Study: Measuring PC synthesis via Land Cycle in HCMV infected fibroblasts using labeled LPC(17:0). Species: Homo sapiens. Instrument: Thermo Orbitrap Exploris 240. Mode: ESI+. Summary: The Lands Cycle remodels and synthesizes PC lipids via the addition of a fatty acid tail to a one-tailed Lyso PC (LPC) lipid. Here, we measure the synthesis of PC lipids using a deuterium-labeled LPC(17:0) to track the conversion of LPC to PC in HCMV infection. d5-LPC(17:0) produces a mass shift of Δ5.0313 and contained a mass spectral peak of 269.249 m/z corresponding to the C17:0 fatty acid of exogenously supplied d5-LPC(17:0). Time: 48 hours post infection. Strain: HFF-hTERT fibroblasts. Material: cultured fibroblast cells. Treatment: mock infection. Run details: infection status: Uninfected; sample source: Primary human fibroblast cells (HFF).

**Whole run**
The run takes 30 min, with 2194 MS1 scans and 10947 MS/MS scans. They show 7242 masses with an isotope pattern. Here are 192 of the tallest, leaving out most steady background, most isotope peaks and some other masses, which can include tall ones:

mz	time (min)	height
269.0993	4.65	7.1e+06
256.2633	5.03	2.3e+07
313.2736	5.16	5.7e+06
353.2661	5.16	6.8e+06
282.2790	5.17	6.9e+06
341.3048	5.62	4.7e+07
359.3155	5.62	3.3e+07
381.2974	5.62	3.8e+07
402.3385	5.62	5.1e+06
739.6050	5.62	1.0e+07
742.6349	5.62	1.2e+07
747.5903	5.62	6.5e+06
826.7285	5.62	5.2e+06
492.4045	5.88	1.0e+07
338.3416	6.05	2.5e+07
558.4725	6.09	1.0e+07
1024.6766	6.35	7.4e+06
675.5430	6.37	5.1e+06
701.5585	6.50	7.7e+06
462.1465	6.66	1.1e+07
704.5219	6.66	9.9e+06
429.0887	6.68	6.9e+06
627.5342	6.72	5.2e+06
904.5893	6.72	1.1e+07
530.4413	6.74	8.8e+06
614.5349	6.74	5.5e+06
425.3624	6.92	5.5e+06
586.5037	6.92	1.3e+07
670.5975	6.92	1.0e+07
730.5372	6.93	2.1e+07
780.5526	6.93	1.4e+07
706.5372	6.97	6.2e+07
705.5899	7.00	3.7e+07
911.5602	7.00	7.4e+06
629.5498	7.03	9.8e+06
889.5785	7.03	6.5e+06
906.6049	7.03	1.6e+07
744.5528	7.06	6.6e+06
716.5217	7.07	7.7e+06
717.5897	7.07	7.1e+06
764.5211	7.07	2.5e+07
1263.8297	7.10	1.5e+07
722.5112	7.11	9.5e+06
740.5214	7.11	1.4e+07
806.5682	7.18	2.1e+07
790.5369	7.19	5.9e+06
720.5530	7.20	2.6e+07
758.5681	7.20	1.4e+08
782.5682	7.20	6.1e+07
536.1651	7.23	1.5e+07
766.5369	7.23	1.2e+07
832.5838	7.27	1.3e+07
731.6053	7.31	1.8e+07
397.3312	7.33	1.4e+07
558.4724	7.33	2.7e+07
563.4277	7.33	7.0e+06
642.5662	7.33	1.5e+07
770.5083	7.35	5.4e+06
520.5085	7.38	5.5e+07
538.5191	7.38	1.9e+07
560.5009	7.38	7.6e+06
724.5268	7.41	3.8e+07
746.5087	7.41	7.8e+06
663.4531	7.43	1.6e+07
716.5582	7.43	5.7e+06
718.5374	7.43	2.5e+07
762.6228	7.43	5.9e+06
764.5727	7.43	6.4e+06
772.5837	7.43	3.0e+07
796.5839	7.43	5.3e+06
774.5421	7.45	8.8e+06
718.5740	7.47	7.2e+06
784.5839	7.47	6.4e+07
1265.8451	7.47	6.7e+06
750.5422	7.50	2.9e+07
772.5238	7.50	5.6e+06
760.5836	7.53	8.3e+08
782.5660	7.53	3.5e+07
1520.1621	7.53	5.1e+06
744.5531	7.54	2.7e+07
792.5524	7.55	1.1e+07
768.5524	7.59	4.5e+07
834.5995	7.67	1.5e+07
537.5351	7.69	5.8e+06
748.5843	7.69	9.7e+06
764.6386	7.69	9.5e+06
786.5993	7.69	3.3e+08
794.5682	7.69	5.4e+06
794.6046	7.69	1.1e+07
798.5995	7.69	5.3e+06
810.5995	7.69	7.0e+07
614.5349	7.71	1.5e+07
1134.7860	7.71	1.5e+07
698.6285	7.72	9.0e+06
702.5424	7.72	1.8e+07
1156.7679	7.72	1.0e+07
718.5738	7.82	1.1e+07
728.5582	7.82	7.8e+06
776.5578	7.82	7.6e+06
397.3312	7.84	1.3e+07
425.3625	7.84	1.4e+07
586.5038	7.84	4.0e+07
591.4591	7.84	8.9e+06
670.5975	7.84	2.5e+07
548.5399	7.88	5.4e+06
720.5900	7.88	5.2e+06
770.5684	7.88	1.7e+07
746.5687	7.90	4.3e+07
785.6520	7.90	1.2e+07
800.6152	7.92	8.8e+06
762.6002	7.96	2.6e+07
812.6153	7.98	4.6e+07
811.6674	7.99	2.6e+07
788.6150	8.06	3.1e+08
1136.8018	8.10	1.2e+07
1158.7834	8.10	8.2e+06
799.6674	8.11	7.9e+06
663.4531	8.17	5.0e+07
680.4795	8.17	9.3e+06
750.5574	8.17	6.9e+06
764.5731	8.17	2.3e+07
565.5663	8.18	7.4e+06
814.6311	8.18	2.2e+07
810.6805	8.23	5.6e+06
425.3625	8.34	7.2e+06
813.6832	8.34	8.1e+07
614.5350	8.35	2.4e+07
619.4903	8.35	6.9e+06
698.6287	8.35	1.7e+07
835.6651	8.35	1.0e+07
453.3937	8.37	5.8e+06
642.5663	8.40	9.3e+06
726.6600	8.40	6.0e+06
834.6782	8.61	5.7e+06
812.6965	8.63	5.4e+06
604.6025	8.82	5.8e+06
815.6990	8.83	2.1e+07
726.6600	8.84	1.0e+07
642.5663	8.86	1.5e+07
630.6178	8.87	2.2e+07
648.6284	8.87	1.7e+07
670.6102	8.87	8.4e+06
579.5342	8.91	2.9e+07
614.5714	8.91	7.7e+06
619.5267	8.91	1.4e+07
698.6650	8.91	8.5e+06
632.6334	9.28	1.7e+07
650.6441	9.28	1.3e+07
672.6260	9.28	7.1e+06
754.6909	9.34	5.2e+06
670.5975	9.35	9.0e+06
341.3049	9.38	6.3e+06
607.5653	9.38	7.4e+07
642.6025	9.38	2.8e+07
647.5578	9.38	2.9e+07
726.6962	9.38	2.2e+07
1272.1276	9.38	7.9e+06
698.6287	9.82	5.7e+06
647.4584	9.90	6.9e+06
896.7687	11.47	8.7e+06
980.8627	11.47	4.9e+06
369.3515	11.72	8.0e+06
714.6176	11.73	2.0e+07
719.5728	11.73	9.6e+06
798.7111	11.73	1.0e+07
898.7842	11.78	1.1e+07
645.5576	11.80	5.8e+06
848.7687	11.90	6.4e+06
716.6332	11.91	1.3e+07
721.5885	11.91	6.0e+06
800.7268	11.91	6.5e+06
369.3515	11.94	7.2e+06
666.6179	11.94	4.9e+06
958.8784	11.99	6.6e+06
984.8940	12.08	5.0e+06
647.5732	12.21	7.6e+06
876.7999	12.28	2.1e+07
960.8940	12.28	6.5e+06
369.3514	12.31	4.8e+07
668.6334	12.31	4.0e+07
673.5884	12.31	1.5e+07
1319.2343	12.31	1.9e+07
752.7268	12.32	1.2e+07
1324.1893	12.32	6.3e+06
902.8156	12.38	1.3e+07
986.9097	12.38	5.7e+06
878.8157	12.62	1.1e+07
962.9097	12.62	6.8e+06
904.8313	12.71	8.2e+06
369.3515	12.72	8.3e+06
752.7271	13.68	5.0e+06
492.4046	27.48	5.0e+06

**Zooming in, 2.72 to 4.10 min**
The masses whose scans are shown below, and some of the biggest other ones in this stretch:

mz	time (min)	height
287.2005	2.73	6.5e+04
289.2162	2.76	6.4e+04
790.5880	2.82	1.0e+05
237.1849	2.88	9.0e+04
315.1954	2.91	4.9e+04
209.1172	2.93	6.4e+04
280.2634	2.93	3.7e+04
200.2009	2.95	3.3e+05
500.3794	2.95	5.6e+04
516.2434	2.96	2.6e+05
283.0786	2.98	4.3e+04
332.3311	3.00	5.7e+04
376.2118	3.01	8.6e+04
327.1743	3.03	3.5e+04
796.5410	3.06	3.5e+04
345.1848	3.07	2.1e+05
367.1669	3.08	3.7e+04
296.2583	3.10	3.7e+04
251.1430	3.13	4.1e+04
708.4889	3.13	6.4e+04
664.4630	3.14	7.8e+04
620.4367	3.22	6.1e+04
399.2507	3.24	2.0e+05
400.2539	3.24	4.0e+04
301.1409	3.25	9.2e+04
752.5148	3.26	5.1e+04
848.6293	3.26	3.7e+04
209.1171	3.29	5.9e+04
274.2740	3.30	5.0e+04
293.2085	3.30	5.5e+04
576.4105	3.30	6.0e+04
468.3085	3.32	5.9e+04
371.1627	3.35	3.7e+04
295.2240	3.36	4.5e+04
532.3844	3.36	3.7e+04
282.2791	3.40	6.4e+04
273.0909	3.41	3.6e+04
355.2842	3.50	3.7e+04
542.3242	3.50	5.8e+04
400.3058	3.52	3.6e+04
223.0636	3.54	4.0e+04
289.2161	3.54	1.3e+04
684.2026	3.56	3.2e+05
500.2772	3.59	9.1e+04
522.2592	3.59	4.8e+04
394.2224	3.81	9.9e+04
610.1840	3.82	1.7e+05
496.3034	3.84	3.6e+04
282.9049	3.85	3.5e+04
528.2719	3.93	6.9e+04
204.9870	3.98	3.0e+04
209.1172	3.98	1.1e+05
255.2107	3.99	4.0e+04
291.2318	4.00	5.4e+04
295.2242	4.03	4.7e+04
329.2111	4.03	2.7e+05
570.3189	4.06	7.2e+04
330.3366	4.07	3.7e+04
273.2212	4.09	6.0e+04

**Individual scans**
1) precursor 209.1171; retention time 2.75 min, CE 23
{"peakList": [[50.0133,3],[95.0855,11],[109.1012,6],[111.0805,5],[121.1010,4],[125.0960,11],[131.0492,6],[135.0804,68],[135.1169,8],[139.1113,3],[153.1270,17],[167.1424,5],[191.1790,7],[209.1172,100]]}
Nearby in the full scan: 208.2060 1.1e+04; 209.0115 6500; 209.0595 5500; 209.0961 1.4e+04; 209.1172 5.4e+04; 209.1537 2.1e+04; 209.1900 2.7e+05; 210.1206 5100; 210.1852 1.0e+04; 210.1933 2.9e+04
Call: The ion is C12H17O3+.
Assigned peaks:
  95.0855: C7H11+
  109.1012: C8H13+
  111.0805: C7H11O+
  121.1010: C9H13+
  125.0960: C8H13O+
  131.0492: C9H7O+
  135.0804: C9H11O+
  135.1169: C10H15+
  139.1113: C9H15O+
  153.1270: C10H17O+
  209.1172: C12H17O3+ precursor

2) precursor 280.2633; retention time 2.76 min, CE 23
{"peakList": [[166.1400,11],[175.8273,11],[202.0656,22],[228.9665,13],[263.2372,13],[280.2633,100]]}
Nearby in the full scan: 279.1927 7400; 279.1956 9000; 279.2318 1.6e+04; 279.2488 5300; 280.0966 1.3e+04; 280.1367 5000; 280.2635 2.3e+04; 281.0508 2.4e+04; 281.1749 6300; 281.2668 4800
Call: Ion formula probably C18H34NO+.

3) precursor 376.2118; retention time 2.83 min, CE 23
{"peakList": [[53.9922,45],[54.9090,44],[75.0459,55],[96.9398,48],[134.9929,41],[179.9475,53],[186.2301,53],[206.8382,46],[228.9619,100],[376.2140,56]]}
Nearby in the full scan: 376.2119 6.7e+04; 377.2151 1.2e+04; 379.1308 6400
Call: Ion formula probably C21H30NO5+. This ion alone may not settle the call. Much of the strong signal is not assigned to this ion.

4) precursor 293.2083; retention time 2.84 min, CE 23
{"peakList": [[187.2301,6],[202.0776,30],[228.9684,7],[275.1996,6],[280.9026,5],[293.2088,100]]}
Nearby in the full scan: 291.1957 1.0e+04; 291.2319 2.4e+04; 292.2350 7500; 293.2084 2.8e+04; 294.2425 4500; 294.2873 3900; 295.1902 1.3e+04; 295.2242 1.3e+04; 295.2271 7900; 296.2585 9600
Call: Ion formula probably C16H30NaO3+. This ion alone may not settle the call.

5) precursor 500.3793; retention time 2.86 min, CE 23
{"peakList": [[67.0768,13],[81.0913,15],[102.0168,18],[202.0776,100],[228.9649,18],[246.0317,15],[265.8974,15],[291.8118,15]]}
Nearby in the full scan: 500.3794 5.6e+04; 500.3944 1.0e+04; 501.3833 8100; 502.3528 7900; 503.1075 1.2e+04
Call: The ion is C24H54NO9+. This scan alone may not settle the call.

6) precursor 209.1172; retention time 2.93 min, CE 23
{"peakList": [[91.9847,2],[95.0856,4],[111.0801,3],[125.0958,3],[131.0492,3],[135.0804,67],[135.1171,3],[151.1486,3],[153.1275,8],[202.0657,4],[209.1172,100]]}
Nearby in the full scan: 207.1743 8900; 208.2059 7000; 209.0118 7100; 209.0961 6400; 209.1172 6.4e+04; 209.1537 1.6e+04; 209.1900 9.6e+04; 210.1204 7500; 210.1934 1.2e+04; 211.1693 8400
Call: The ion is C12H17O3+.
Assigned peaks:
  95.0856: C7H11+
  111.0801: C7H11O+
  125.0958: C8H13O+
  131.0492: C9H7O+
  135.0804: C9H11O+
  135.1171: C10H15+
  153.1275: C10H17O+
  209.1172: C12H17O3+ precursor

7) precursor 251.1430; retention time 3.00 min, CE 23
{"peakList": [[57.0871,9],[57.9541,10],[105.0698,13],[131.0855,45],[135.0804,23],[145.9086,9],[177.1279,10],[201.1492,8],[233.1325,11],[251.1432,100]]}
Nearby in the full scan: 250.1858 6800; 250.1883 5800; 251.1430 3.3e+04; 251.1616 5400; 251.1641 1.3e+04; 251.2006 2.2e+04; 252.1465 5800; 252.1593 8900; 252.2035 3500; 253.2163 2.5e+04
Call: The ion is C18H19O+.
Assigned peaks:
  105.0698: C8H9+
  131.0855: C10H11+
  135.0804: C9H11O+
  233.1325: C18H17+
  251.1432: C18H19O+ precursor

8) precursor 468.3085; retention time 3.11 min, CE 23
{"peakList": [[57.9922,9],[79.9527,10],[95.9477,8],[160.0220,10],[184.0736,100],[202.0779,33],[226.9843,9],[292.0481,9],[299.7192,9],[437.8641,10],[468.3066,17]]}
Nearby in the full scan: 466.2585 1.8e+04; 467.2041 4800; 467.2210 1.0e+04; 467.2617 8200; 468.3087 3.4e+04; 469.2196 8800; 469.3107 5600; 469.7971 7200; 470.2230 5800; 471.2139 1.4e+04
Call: The ion is C22H47NO7P+.
Assigned peaks:
  57.9922: CNO2+
  184.0736: C5H15NO4P+
  468.3066: C22H47NO7P+ precursor

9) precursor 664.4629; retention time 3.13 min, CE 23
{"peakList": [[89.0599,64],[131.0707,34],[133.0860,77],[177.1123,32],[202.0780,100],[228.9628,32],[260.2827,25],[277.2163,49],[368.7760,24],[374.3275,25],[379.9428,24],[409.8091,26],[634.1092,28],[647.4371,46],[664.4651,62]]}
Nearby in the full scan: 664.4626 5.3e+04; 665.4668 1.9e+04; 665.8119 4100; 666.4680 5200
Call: The ion is C34H66NO11+. Class: Benzene and substituted derivatives.
Assigned peaks:
  89.0599: C4H9O2+
  131.0707: C6H11O3+
  133.0860: C6H13O3+
  177.1123: C8H17O4+
  202.0780: C16H10+•
  277.2163: C18H29O2+
  374.3275: C21H44NO4+
  647.4371: C34H63O11+
  664.4651: C34H66NO11+ precursor

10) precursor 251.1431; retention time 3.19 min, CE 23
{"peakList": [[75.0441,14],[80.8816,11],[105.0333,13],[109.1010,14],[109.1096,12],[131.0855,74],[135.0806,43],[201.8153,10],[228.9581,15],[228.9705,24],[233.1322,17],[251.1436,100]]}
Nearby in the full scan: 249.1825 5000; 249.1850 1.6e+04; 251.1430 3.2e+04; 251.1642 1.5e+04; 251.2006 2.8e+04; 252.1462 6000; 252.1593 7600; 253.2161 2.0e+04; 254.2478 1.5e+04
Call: The ion is C18H19O+.
Assigned peaks:
  105.0333: C7H5O+
  109.1010: C8H13+
  131.0855: C10H11+
  135.0806: C9H11O+
  233.1322: C18H17+
  251.1436: C18H19O+ precursor

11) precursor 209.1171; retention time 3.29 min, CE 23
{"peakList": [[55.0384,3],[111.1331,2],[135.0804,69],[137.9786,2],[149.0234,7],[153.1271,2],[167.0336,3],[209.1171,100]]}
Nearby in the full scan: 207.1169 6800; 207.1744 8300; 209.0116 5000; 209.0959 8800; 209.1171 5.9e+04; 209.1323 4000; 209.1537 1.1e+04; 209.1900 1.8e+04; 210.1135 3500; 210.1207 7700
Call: The ion is C12H17O3+.
Assigned peaks:
  135.0804: C9H11O+
  209.1171: C12H17O3+ precursor

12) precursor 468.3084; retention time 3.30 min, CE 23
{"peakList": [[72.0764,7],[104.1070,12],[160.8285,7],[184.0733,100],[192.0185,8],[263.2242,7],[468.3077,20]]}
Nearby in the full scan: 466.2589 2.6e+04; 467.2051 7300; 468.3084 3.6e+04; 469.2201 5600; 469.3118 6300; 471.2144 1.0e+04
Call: lysophosphatidylcholine; LPC 14:0; C22H46NO7P; [M+H]+.
Assigned peaks:
  104.1070: C5H14NO+
  184.0733: C5H15NO4P+
  468.3077: C22H47NO7P+ precursor

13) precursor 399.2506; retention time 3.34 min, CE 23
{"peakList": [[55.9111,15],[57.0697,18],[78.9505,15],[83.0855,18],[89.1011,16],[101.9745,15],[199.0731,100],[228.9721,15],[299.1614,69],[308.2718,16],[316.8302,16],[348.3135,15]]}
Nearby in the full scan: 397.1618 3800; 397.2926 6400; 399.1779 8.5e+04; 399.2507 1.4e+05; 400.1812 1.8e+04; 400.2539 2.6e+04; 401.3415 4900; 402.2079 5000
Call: Tri(butoxyethyl)phosphate, CCCCOCCOP(=O)(OCCOCCCC)OCCOCCCC or a close isomer (C18H39O7P, [M+H]+). Class: Organic phosphoric acids and derivatives.
Assigned peaks:
  57.0697: C4H9+
  83.0855: C6H11+
  199.0731: C6H16O5P+
  299.1614: C12H28O6P+
Structure candidates for C18H39O7P [M+H]+, most likely first:
  Tri(butoxyethyl)phosphate, CCCCOCCOP(=O)(OCCOCCCC)OCCOCCCC (0.49)
  tris[1-(2-methylpropoxy)ethyl] phosphate, CC(C)COC(C)OP(=O)(OC(C)OCC(C)C)OC(C)OCC(C)C (0.08)
  something else (0.43)

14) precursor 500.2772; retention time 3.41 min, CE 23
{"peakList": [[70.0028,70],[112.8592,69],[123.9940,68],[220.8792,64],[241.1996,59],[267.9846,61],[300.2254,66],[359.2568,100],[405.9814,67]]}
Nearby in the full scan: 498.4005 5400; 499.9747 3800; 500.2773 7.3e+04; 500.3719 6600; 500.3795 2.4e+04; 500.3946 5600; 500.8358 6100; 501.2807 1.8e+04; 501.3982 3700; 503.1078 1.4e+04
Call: [M+H]+ of LPE 20:5, C25H42NO7P (rule-based lipid annotation).
Assigned peaks:
  359.2568: C23H35O3+

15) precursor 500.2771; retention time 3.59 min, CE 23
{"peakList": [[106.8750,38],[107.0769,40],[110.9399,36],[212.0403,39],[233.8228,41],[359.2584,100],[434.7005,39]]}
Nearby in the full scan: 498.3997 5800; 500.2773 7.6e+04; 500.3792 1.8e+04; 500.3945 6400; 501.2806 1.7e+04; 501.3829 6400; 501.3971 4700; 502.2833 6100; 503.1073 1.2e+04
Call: [M+H]+ of LPE 20:5, C25H42NO7P (rule-based lipid annotation). The chain is known only by its carbons and double bonds.
Assigned peaks:
  359.2584: C23H35O3+

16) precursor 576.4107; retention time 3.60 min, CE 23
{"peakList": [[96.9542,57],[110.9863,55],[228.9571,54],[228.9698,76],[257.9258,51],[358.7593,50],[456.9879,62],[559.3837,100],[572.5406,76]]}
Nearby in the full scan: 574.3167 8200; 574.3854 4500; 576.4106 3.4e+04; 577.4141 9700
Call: The ion is C30H58NO9+. This scan alone may not settle the call. Much of the strong signal is not assigned to this ion.

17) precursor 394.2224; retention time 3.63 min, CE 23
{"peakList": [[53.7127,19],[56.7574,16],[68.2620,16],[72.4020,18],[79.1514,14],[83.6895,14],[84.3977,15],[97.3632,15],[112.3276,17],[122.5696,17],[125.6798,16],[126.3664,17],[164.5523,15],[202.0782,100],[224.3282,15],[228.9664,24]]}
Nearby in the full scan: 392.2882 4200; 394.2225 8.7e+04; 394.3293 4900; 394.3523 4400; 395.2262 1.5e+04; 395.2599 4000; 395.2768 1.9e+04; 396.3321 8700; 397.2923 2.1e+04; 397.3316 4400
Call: Ion formula probably C21H32NO6+. This ion alone may not settle the call. Much of the strong signal is not assigned to this ion.

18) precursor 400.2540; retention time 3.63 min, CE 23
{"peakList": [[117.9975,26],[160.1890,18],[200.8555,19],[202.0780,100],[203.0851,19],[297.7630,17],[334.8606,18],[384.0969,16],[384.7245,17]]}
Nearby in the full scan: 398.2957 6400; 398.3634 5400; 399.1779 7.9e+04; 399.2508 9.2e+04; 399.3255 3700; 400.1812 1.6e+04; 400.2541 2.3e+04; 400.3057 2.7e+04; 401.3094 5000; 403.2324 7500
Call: Ion formula probably C18H40O7P+. What was isolated is the M+1 isotope of that ion. The spectrum may be mixed.

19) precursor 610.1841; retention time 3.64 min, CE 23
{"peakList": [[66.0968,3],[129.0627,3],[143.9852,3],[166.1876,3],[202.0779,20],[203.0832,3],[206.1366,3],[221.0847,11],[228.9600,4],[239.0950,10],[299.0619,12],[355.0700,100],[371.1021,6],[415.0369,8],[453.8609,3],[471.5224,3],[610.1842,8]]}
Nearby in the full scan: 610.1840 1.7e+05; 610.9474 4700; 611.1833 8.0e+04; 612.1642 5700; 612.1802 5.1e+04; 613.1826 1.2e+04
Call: Reads as siloxane background ion.

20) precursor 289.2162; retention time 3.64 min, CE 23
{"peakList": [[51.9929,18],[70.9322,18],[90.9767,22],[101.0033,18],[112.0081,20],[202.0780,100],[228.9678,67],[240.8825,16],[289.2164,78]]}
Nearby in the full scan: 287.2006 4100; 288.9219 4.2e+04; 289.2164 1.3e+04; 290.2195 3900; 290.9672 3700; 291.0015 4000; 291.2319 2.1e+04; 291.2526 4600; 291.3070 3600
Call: The ion is C19H29O2+. This scan alone may not settle the call. Much of the strong signal is not assigned to this ion. The spectrum may be mixed.

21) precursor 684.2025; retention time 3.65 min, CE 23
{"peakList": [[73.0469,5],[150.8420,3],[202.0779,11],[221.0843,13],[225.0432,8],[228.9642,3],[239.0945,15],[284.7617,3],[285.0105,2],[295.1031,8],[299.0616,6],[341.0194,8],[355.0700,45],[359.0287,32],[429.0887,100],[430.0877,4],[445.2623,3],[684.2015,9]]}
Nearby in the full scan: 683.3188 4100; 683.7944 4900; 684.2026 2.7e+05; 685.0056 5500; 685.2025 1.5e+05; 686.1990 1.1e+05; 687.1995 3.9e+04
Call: Reads as siloxane background ion.

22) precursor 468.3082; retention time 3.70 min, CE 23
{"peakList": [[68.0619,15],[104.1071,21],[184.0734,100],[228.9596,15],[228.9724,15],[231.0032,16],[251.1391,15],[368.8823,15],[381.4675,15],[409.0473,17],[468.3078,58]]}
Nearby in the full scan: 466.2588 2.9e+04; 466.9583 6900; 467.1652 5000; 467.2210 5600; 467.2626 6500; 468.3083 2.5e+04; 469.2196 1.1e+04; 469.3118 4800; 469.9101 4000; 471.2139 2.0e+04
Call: Fragments are those of a lysophosphatidylcholine. Mass fits LPC 14:0, C22H46NO7P, as [M+H]+. The spectrum gives chain length, not branching or attachment site.
Assigned peaks:
  104.1071: C5H14NO+
  184.0734: C5H15NO4P+
  468.3078: C22H47NO7P+ precursor

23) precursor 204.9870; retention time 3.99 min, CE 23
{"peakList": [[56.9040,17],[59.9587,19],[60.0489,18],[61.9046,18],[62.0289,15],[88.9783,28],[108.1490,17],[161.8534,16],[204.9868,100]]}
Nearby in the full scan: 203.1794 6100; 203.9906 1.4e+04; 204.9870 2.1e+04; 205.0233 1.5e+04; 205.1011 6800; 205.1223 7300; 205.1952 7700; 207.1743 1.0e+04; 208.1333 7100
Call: Reads as inorganic or metal-containing ion. The spectrum may be mixed.

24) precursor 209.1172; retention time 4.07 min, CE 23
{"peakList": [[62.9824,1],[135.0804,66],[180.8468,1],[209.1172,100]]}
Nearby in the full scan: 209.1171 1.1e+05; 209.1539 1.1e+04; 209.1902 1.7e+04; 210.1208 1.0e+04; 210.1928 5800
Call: The ion is C12H17O3+.
Assigned peaks:
  135.0804: C9H11O+
  209.1172: C12H17O3+ precursor
Structure candidates for C12H16O3 [M+H]+, most likely first:
  ethyl 2-(4-methoxyphenyl)propanoate, CCOC(=O)C(C)c1ccc(OC)cc1 (0.10)
  something else (0.90)

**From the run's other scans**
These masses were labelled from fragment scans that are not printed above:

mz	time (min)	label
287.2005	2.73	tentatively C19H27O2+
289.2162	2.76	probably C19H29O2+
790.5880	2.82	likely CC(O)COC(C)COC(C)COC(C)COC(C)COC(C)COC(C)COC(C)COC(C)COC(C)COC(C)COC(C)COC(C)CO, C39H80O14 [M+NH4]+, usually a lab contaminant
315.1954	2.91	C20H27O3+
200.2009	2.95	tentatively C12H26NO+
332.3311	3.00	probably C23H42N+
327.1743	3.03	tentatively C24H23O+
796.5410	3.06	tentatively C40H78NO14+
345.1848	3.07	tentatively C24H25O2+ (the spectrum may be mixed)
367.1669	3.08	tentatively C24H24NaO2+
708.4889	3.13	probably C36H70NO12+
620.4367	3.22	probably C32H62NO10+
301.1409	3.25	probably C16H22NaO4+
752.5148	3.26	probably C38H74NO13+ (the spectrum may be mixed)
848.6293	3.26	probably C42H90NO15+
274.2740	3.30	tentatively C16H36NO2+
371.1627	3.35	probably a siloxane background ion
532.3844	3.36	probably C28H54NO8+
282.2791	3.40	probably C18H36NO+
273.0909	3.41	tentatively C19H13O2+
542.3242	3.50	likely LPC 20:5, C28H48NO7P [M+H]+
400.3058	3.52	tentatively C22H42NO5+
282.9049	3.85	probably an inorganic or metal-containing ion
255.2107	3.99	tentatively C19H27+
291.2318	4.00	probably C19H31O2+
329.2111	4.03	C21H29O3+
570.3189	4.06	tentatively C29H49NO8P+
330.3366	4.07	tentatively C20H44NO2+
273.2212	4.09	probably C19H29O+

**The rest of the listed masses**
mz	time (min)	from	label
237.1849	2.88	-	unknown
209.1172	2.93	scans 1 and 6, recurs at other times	C12H17O3+ (perhaps background, or a peak's tail)
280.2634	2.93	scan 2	tentatively C18H34NO+
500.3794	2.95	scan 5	probably C24H54NO9+
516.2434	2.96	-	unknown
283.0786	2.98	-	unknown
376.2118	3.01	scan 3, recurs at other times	tentatively C21H30NO5+ (the spectrum may be mixed) (perhaps background, or a peak's tail)
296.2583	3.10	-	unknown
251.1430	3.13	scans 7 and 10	C18H19O+
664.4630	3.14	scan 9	C34H66NO11+
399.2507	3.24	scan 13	Tri(butoxyethyl)phosphate or an isomer, C18H39O7P [M+H]+, usually a lab contaminant
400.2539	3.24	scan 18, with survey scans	probably an isotope peak of 399.2507
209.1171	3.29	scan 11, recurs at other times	C12H17O3+ (perhaps background, or a peak's tail)
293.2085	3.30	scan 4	tentatively C16H30NaO3+
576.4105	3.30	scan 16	probably C30H58NO9+ (the spectrum may be mixed)
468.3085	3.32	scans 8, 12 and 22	LPC 14:0, C22H46NO7P [M+H]+
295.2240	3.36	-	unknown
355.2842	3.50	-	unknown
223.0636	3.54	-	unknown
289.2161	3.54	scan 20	probably C19H29O2+ (the spectrum may be mixed)
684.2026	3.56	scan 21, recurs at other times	probably a siloxane background ion (perhaps background, or a peak's tail)
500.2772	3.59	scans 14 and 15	LPE 20:5, C25H42NO7P [M+H]+
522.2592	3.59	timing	probably [M+Na]+ of the molecule that gives 500.2772 (LPE 20:5)
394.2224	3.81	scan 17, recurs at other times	tentatively C21H32NO6+ (the spectrum may be mixed) (perhaps background, or a peak's tail)
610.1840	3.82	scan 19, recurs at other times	probably a siloxane background ion (perhaps background, or a peak's tail)
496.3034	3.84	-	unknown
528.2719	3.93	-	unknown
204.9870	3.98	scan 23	probably an inorganic or metal-containing ion
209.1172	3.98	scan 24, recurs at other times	C12H17O3+ (perhaps background, or a peak's tail)
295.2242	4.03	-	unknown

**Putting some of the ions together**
- At 3.59 min, 2 masses probably come from one molecule, LPE 20:5 (C25H42NO7P): 500.2772 [M+H]+ and 522.2592 [M+Na]+.